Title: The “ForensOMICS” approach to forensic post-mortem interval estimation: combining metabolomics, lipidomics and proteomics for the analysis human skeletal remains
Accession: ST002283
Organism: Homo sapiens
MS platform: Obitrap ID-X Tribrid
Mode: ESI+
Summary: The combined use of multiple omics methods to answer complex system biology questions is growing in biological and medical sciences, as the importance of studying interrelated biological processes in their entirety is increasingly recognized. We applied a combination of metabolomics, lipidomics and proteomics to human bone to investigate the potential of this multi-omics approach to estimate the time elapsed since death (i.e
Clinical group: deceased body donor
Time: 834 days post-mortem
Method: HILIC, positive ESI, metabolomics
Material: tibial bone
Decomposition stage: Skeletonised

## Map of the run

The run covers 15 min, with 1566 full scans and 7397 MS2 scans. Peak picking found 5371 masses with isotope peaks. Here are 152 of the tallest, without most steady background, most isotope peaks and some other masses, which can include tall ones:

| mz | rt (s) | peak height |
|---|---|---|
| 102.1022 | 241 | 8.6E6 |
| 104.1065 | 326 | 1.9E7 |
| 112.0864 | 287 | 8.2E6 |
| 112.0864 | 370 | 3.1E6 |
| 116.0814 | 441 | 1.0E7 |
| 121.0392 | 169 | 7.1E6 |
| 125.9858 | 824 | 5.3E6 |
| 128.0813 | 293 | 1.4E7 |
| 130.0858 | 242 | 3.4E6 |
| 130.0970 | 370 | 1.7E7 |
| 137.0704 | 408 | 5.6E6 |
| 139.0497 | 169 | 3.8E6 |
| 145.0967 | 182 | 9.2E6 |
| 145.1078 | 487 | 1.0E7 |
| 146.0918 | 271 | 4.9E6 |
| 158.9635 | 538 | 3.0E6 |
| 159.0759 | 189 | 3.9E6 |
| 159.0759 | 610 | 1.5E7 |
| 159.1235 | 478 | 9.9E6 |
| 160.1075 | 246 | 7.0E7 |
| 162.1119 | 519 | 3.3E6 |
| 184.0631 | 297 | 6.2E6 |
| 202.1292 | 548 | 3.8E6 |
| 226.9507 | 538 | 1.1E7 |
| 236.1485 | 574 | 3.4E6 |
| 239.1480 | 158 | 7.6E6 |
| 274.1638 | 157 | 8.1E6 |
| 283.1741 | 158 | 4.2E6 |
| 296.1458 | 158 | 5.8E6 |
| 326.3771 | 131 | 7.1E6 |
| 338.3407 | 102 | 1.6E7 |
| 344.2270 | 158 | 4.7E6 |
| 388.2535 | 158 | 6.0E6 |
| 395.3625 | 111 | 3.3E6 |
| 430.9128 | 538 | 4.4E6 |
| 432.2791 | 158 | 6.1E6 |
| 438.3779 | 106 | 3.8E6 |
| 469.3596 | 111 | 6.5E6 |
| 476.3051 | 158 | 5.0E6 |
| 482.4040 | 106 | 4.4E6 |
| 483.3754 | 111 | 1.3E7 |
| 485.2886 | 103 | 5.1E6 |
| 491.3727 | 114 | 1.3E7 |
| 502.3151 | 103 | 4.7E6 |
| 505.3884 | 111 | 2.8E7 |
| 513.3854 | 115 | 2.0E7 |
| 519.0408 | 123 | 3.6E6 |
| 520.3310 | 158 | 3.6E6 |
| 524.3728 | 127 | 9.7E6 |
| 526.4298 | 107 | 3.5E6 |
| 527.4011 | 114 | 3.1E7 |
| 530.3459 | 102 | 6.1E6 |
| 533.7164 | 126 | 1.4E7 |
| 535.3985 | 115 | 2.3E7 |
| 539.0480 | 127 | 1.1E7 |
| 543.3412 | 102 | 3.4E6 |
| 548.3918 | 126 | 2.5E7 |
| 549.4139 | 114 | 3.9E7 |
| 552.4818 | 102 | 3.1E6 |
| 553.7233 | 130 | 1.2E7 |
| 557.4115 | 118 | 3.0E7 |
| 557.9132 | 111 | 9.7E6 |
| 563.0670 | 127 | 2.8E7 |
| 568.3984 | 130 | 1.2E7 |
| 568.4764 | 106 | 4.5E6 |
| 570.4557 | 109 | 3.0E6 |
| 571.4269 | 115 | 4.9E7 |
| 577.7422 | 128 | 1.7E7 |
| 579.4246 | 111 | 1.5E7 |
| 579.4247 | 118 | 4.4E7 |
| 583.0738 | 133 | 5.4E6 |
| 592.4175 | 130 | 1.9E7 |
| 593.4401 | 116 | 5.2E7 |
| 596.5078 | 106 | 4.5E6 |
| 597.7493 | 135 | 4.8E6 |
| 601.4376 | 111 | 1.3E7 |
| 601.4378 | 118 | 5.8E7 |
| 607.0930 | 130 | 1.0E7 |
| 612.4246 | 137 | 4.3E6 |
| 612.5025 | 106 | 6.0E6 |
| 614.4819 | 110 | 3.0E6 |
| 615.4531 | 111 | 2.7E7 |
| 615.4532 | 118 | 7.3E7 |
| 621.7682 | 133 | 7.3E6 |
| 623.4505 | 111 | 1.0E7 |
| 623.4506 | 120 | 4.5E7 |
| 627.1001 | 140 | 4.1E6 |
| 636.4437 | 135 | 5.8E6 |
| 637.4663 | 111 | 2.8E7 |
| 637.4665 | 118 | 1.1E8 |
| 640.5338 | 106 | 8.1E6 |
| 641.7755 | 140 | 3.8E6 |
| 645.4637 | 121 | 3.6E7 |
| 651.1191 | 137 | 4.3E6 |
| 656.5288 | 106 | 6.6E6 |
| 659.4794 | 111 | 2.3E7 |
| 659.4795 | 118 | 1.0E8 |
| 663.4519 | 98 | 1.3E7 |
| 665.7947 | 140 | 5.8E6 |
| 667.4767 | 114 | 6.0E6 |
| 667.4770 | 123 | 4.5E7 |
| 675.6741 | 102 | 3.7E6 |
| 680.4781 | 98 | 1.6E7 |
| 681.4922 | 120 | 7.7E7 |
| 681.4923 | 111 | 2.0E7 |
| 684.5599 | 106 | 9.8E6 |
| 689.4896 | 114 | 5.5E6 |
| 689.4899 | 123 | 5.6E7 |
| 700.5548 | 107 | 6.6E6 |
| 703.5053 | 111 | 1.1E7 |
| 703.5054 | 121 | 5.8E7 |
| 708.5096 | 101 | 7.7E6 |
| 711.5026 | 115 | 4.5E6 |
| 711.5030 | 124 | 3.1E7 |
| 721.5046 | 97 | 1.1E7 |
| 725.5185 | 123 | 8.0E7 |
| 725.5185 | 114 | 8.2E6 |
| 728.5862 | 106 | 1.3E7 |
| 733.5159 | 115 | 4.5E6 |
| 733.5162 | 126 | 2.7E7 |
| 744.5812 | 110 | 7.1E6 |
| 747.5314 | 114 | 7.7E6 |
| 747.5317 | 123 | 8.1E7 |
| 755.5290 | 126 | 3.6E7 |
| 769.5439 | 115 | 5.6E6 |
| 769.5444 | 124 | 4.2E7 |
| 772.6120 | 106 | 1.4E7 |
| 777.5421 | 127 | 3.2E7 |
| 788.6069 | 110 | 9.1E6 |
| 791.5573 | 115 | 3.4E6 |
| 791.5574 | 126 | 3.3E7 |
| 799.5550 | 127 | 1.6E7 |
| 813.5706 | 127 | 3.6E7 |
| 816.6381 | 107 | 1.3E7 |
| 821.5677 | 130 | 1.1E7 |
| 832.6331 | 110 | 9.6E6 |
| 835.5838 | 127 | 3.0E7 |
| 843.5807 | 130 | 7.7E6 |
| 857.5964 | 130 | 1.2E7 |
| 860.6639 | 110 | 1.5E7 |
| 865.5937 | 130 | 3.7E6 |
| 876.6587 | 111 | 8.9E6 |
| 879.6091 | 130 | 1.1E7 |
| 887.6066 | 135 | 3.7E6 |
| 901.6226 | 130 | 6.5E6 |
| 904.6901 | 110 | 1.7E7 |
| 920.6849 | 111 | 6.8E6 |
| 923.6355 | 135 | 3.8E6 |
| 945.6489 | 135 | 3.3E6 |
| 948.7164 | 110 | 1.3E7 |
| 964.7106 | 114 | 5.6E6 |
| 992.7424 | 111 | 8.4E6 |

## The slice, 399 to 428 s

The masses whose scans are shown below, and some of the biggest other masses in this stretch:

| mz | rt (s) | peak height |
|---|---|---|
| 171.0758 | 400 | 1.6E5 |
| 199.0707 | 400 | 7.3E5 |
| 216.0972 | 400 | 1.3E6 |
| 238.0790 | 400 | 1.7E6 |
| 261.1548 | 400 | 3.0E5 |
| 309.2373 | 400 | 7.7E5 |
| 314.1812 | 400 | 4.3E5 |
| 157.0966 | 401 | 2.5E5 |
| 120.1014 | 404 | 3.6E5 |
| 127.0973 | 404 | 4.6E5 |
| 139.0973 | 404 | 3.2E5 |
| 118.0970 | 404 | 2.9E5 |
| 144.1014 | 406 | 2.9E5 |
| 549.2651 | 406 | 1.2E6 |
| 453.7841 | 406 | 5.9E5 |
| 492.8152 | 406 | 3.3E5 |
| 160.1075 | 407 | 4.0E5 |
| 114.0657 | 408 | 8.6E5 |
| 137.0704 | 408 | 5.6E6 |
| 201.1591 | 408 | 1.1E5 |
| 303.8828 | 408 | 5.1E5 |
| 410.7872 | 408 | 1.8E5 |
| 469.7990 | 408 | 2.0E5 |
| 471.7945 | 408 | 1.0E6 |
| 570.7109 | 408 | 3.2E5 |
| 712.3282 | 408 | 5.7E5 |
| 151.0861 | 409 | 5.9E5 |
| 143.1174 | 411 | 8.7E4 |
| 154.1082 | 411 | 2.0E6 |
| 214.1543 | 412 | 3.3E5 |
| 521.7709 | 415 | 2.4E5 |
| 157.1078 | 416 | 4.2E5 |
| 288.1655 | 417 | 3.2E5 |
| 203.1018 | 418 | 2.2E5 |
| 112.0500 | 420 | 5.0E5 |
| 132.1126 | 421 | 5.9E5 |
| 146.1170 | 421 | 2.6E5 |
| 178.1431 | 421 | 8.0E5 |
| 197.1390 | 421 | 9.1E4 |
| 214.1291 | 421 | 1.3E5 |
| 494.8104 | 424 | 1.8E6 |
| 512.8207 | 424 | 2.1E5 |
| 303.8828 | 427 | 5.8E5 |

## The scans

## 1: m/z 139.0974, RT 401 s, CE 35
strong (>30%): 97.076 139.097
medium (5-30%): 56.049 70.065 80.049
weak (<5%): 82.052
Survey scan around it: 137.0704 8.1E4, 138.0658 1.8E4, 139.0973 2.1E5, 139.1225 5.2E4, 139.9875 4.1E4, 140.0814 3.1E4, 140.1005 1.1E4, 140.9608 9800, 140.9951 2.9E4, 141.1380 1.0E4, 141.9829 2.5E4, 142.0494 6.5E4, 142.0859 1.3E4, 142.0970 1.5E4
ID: Likely formula C6H10N4 ([M+H]+, ion C6H11N4+).
Peaks: m/z 56.049 C3H6N+ loss of C3H5N3 | m/z 70.065 C4H8N+ loss of C2H3N3 | m/z 80.049 C5H6N+ loss of CH5N3 | m/z 97.076 C5H9N2+ loss of CH2N2 | m/z 139.097 C6H11N4+ precursor
Ranked candidates for C6H10N4 [M+H]+: 3,5-dimethylpyrazole-1-carboximidamide, Cc1cc(C)n(C(=N)N)n1 (10%) | 1,7-dimethyl-3H-1,3,5-triazepin-2-imine, CC1=CN=CNC(=N)N1C (4%) | not listed (86%)

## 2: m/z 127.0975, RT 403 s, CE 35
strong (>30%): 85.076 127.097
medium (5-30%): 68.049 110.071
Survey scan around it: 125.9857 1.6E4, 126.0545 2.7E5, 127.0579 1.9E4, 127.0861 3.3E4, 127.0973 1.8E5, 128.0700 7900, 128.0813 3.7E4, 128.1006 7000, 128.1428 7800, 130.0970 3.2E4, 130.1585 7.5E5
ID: Likely formula C5H10N4 ([M+H]+, ion C5H11N4+). Likely class: Organonitrogen compounds.
Peaks: m/z 68.049 C4H6N+ loss of CH5N3 | m/z 85.076 C4H9N2+ loss of CH2N2 | m/z 110.071 C5H8N3+ loss of NH3 | m/z 127.097 C5H11N4+ precursor
Ranked candidates for C5H10N4 [M+H]+: 2-(3-cyanopropyl)guanidine, N#CCCCN=C(N)N (31%) | 5,6-dihydro-1H-pyridazine-2-carboximidamide, N=C(N)N1C=CCCN1 (4%) | not listed (65%)

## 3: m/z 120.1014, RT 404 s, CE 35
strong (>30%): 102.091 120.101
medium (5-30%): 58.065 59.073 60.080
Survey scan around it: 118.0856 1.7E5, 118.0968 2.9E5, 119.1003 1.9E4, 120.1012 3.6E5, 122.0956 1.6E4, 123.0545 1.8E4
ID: The ion is C5H14NO2+.
Peaks: m/z 58.065 C3H8N+ loss of C2H6O2 | m/z 60.080 C3H10N+ loss of C2H4O2 | m/z 102.091 C5H12NO+ loss of H2O | m/z 120.101 C5H14NO2+ precursor
Ranked candidates for C5H13NO2 [M+H]+: 1-hydroxy-2-(trimethylazaniumyl)ethanolate, C[N+](C)(C)CC([O-])O (47%) | not listed (53%)

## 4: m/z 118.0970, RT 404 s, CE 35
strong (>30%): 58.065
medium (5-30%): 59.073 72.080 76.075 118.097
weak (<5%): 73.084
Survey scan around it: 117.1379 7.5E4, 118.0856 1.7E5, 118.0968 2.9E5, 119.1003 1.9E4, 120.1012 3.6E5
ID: Likely formula C4H11N3O ([M+H]+, ion C4H12N3O+). Likely class: Organonitrogen compounds.
Peaks: m/z 58.065 C3H8N+ loss of CH4N2O | m/z 76.075 C3H10NO+ loss of CH2N2 | m/z 118.097 C4H12N3O+ precursor
Ranked candidates for C4H11N3O [M+H]+: 2-(3-hydroxypropyl)guanidine, N=C(N)NCCCO (26%) | not listed (74%)

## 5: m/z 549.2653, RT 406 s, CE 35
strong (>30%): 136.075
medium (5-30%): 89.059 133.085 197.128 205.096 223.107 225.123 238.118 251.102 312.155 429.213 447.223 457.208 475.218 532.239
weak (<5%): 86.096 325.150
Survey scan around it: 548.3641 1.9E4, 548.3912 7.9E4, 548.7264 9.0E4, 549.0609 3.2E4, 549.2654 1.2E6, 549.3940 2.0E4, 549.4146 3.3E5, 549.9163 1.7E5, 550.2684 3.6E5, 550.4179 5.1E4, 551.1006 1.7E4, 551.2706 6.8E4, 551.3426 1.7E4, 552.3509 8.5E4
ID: Likely formula C25H36N6O8 ([M+H]+, ion C25H37N6O8+). Likely class: Polypeptides.
Peaks: m/z 86.096 C5H12N+ | m/z 89.059 C4H9O2+ | m/z 133.085 C6H13O3+ | m/z 136.075 C8H10NO+ | m/z 197.128 C10H17N2O2+ | m/z 205.096 C11H13N2O2+ | m/z 223.107 C11H15N2O3+ | m/z 225.123 C11H17N2O3+ | m/z 238.118 C11H16N3O3+ | m/z 312.155 C14H22N3O5+ | m/z 325.150 C14H21N4O5+ | m/z 532.239 C25H34N5O8+ loss of NH3

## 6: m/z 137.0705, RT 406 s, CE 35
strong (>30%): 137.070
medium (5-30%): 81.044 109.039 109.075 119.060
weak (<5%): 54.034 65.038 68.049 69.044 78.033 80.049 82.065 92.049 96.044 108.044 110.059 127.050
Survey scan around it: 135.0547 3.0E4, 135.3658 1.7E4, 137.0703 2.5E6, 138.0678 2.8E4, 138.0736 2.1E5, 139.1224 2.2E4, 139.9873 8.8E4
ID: The ion is C7H9N2O+.
Peaks: m/z 54.034 C3H4N+ loss of C4H5NO | m/z 65.038 C5H5+ loss of C2H4N2O | m/z 68.049 C4H6N+ loss of C3H3NO | m/z 69.044 C3H5N2+ loss of C4H4O | m/z 78.033 C5H4N+ loss of C2H5NO | m/z 80.049 C5H6N+ loss of C2H3NO | m/z 81.044 C4H5N2+ loss of C3H4O | m/z 82.065 C5H8N+ loss of C2HNO | m/z 92.049 C6H6N+ loss of CH3NO | m/z 96.044 C5H6NO+ loss of C2H3N | m/z 108.044 C6H6NO+ loss of CH3N | m/z 109.039 C5H5N2O+ loss of C2H4 | m/z 109.075 C6H9N2+ loss of CO | m/z 110.059 C6H8NO+ loss of HCN | m/z 119.060 C7H7N2+ loss of H2O | m/z 137.070 C7H9N2O+ precursor

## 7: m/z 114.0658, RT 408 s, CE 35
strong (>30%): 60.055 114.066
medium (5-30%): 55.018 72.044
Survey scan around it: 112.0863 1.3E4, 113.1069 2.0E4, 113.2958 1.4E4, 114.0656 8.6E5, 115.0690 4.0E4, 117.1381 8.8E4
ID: Likely formula C4H7N3O ([M+H]+, ion C4H8N3O+). Likely class: Carboxylic acids and derivatives.
Peaks: m/z 55.018 C3H3O+ loss of CH5N3 | m/z 72.044 C3H6NO+ loss of CH2N2 | m/z 114.066 C4H8N3O+ precursor
Ranked candidates for C4H7N3O [M+H]+: N-(diaminomethylidene)prop-2-enamide, C=CC(=O)N=C(N)N (25%) | not listed (75%)

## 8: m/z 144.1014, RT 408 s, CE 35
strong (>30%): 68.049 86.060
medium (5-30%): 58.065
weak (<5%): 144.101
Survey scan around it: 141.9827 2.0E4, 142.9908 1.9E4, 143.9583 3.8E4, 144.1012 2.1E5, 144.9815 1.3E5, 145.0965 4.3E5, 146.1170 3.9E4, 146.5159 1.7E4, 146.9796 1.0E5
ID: The ion is C7H14NO2+.
Peaks: m/z 58.065 C3H8N+ loss of C4H6O2 | m/z 68.049 C4H6N+ loss of C3H8O2 | m/z 86.060 C4H8NO+ loss of C3H6O | m/z 144.101 C7H14NO2+ precursor

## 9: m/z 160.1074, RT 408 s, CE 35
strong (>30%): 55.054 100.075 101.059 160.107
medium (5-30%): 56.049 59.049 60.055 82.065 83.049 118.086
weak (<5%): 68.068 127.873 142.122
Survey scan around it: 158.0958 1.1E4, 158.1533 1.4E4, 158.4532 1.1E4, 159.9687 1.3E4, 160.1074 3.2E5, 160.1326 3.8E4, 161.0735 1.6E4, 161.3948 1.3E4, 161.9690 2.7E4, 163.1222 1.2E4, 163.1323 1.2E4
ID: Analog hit: 4-guanidinobutanoic acid | NC(N)=NCCCC(=O)O | [M+H]+ | delta +14.0157 | +CH2. Ion C6H14N3O2+, neutral C6H13N3O2. The formula is firmer than the structure.
Peaks: m/z 55.054 C4H7+ loss of C2H7N3O2 | m/z 56.049 C3H6N+ loss of C3H8N2O2 | m/z 59.049 C3H7O+ loss of C3H7N3O | m/z 82.065 C5H8N+ loss of CH6N2O2 | m/z 83.049 C5H7O+ loss of CH7N3O | m/z 100.075 C5H10NO+ loss of CH4N2O | m/z 101.059 C5H9O2+ loss of CH5N3 | m/z 118.086 C5H12NO2+ loss of CH2N2 | m/z 160.107 C6H14N3O2+ precursor

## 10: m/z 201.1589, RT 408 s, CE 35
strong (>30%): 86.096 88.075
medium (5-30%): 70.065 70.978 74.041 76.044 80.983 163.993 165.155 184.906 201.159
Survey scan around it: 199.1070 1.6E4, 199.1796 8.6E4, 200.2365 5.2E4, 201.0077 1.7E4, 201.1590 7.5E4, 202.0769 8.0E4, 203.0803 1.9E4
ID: Likely formula C10H20N2O2 ([M+H]+, ion C10H21N2O2+). Likely class: Carboxylic acids and derivatives.
Peaks: m/z 70.065 C4H8N+ loss of C6H13NO2 | m/z 86.096 C5H12N+ loss of C5H9NO2 | m/z 88.075 C4H10NO+ loss of C6H11NO | m/z 201.159 C10H21N2O2+ precursor

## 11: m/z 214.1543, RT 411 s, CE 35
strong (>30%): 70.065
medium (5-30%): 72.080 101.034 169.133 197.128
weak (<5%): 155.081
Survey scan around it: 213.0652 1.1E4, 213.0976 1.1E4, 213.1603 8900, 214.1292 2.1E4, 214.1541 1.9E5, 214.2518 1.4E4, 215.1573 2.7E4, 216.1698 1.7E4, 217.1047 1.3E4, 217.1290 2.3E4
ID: Likely formula C10H19N3O2 ([M+H]+, ion C10H20N3O2+). Likely class: Carboxylic acids and derivatives.
Peaks: m/z 70.065 C4H8N+ loss of C6H12N2O2 | m/z 72.080 C4H10N+ loss of C6H10N2O2 | m/z 101.034 C3H5N2O2+ loss of C7H15N | m/z 155.081 C7H11N2O2+ loss of C3H9N | m/z 169.133 C9H17N2O+ loss of CH3NO | m/z 197.128 C10H17N2O2+ loss of NH3

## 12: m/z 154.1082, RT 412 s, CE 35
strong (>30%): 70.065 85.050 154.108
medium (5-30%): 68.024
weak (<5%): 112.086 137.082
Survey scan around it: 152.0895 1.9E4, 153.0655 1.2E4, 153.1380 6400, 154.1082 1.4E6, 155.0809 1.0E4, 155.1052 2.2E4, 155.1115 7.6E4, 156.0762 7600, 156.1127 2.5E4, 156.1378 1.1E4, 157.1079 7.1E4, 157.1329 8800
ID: Likely formula C6H11N5 ([M+H]+, ion C6H12N5+).
Peaks: m/z 70.065 C4H8N+ loss of C2H4N4 | m/z 112.086 C5H10N3+ loss of CH2N2 | m/z 137.082 C6H9N4+ loss of NH3 | m/z 154.108 C6H12N5+ precursor
Ranked candidates for C6H11N5 [M+H]+: 6-propyl-1,3,5-triazine-2,4-diamine, CCCc1nc(N)nc(N)n1 (6%) | 6-propan-2-yl-1,3,5-triazine-2,4-diamine, CC(C)c1nc(N)nc(N)n1 (5%) | not listed (89%)

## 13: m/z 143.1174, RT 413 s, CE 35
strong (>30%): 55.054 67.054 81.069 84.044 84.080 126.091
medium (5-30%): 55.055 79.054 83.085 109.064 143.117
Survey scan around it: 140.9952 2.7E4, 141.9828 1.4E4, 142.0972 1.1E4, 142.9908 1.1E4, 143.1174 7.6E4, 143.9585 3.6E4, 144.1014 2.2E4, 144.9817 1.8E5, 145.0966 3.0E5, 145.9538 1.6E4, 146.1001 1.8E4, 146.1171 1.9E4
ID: Likely formula C7H14N2O ([M+H]+, ion C7H15N2O+).
Peaks: m/z 55.054 C4H7+ loss of C3H8N2O | m/z 67.054 C5H7+ loss of C2H8N2O | m/z 79.054 C6H7+ | m/z 81.069 C6H9+ loss of CH6N2O | m/z 83.085 C6H11+ loss of CH4N2O | m/z 84.044 C4H6NO+ loss of C3H9N | m/z 84.080 C5H10N+ loss of C2H5NO | m/z 126.091 C7H12NO+ loss of NH3 | m/z 143.117 C7H15N2O+ precursor

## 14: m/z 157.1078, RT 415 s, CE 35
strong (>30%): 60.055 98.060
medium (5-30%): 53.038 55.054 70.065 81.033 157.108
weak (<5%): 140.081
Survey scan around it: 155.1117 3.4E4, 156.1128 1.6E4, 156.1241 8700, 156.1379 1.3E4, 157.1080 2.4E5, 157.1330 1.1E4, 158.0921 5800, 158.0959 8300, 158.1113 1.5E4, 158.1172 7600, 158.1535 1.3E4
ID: Likely formula C6H12N4O ([M+H]+, ion C6H13N4O+).
Peaks: m/z 53.038 C4H5+ loss of C2H8N4O | m/z 55.054 C4H7+ loss of C2H6N4O | m/z 70.065 C4H8N+ loss of C2H5N3O | m/z 98.060 C5H8NO+ loss of CH5N3 | m/z 140.081 C6H10N3O+ loss of NH3 | m/z 157.108 C6H13N4O+ precursor

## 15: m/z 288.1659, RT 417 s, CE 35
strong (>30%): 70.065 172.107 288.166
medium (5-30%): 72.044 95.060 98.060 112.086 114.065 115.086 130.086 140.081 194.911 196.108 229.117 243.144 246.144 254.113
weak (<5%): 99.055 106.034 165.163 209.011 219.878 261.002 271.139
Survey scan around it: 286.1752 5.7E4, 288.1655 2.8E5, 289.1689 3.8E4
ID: Likely formula C11H21N5O4 ([M+H]+, ion C11H22N5O4+). Likely class: Carboxylic acids and derivatives.
Peaks: m/z 70.065 C4H8N+ | m/z 72.044 C3H6NO+ | m/z 95.060 C5H7N2+ loss of C6H15N3O4 | m/z 98.060 C5H8NO+ loss of C6H14N4O3 | m/z 99.055 C4H7N2O+ loss of C7H15N3O3 | m/z 112.086 C5H10N3+ loss of C6H12N2O4 | m/z 114.065 C4H8N3O+ loss of C7H14N2O3 | m/z 115.086 C5H11N2O+ loss of C6H11N3O3 | m/z 130.086 C6H12NO2+ loss of C5H10N4O2 | m/z 140.081 C6H10N3O+ loss of C5H12N2O3 | m/z 172.107 C7H14N3O2+ loss of C4H8N2O2 | m/z 196.108 C9H14N3O2+ loss of C2H8N2O2 | m/z 229.117 C10H17N2O4+ loss of CH5N3 | m/z 243.144 C10H19N4O3+ loss of CH3NO | m/z 246.144 C10H20N3O4+ loss of CH2N2 | m/z 271.139 C11H19N4O4+ loss of NH3 | m/z 288.166 C11H22N5O4+ precursor

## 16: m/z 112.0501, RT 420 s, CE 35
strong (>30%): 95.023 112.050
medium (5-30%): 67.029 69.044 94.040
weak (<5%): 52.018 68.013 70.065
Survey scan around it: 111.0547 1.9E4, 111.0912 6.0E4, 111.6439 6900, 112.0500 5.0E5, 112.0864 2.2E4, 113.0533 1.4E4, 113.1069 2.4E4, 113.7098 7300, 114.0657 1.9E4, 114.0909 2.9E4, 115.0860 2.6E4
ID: Neutral formula C4H5N3O ([M+H]+); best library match Cytosine, SMILES Nc1ccnc(=O)[nH]1. Class: Organoheterocyclic compounds / Diazines.
Peaks: m/z 52.018 C3H2N+ loss of CH4N2O | m/z 67.029 C3H3N2+ loss of CH3NO | m/z 68.013 C3H2NO+ loss of CH4N2 | m/z 69.044 C3H5N2+ loss of HNCO | m/z 94.040 C4H4N3+ loss of H2O | m/z 95.023 C4H3N2O+ loss of NH3 | m/z 112.050 C4H6N3O+ precursor

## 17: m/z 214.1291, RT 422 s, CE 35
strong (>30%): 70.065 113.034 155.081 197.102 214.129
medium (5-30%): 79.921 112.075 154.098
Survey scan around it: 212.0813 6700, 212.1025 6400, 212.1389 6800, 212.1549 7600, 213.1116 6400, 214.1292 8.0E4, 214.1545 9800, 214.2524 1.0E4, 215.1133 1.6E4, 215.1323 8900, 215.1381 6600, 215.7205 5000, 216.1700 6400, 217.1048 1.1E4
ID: Likely formula C8H15N5O2 ([M+H]+, ion C8H16N5O2+).
Peaks: m/z 70.065 C4H8N+ loss of C4H8N4O2 | m/z 112.075 C6H10NO+ loss of C2H6N4O | m/z 113.034 C4H5N2O2+ loss of C4H11N3 | m/z 154.098 C7H12N3O+ loss of CH4N2O | m/z 155.081 C7H11N2O2+ loss of CH5N3 | m/z 197.102 C8H13N4O2+ loss of NH3 | m/z 214.129 C8H16N5O2+ precursor

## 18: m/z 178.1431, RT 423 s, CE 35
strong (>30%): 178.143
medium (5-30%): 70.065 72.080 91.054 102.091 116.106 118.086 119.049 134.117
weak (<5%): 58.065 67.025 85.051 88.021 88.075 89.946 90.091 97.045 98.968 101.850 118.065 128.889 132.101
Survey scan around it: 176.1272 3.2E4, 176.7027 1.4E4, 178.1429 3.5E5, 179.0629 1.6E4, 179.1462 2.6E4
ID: Tentatively ethyl-tris(2-hydroxyethyl)azanium, CC[N+](CCO)(CCO)CCO (C8H20NO3, [M]+).
Peaks: m/z 58.065 C3H8N+ loss of C5H12O3 | m/z 70.065 C4H8N+ | m/z 72.080 C4H10N+ loss of C4H10O3 | m/z 88.075 C4H10NO+ loss of C4H10O2 | m/z 90.091 C4H12NO+ loss of C4H8O2 | m/z 91.054 C7H7+ | m/z 102.091 C5H12NO+ loss of C3H8O2 | m/z 116.106 C6H14NO+ loss of C2H6O2 | m/z 118.086 C5H12NO2+ loss of C3H8O | m/z 132.101 C6H14NO2+ loss of C2H6O | m/z 134.117 C6H16NO2+ loss of C2H4O | m/z 178.143 C8H20NO3+ precursor
Ranked candidates for C8H20NO3 [M]+: ethyl-tris(2-hydroxyethyl)azanium, CC[N+](CCO)(CCO)CCO (67%) | not listed (33%)

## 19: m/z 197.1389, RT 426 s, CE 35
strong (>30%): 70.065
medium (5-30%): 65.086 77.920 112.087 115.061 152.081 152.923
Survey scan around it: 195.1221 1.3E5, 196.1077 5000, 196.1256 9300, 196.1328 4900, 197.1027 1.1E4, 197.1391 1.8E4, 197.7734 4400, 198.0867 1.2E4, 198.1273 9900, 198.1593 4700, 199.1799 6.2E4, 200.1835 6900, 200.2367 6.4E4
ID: The ion is C9H17N4O+.
Peaks: m/z 70.065 C4H8N+ loss of C5H9N3O | m/z 112.087 C5H10N3+ loss of C4H7NO | m/z 152.081 C7H10N3O+ loss of C2H7N

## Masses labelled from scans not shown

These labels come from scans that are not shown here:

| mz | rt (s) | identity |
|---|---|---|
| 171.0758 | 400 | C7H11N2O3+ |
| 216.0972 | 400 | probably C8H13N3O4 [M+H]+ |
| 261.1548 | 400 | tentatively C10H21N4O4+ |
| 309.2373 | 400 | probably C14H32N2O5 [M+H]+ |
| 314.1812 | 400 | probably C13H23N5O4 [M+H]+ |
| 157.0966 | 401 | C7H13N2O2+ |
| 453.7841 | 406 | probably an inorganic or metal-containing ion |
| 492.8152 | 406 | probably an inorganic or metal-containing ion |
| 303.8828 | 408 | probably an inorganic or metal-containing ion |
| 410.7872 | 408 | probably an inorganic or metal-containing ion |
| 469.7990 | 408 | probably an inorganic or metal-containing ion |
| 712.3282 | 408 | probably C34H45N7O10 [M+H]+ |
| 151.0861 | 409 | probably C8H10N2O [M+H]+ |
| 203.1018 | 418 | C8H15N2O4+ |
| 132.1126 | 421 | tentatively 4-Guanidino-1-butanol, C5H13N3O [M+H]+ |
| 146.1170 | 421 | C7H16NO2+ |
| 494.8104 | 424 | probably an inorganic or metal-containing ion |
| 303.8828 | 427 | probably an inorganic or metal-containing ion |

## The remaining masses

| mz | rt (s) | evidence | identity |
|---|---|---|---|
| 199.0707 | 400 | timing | probably [M+H-NH3]+ of the molecule that gives 216.0972 (C8H13N3O4) |
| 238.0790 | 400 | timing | probably [M+Na]+ of the molecule that gives 216.0972 (C8H13N3O4) |
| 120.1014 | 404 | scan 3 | C5H14NO2+ |
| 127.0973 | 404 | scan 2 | probably C5H10N4 [M+H]+ |
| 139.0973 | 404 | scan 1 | probably C6H10N4 [M+H]+ |
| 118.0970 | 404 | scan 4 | probably C4H11N3O [M+H]+ |
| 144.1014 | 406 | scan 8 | C7H14NO2+ |
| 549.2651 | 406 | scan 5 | probably C25H36N6O8 [M+H]+ |
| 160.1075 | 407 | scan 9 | probably C6H13N3O2 [M+H]+ |
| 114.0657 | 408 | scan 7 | probably C4H7N3O [M+H]+ |
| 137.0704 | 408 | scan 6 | C7H9N2O+ |
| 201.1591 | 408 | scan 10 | probably C10H20N2O2 [M+H]+ |
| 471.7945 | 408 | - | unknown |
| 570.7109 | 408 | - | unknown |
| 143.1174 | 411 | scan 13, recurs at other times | probably C7H14N2O [M+H]+ (perhaps background, or a peak's tail) |
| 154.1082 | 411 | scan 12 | probably C6H11N5 [M+H]+ |
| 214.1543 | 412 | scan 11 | probably C10H19N3O2 [M+H]+ |
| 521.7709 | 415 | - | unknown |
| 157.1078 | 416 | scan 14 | probably C6H12N4O [M+H]+ |
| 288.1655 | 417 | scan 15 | probably C11H21N5O4 [M+H]+ |
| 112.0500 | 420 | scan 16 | putatively Cytosine, C4H5N3O [M+H]+ |
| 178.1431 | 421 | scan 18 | tentatively ethyl-tris(2-hydroxyethyl)azanium, C8H20NO3 [M]+ |
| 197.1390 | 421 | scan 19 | C9H17N4O+ |
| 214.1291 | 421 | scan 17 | probably C8H15N5O2 [M+H]+ |
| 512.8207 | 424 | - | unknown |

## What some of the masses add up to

- At 400 s, 3 masses probably come from one molecule, C8H13N3O4: 216.0972 [M+H]+, 238.0790 [M+Na]+ and 199.0707 [M+H-NH3]+.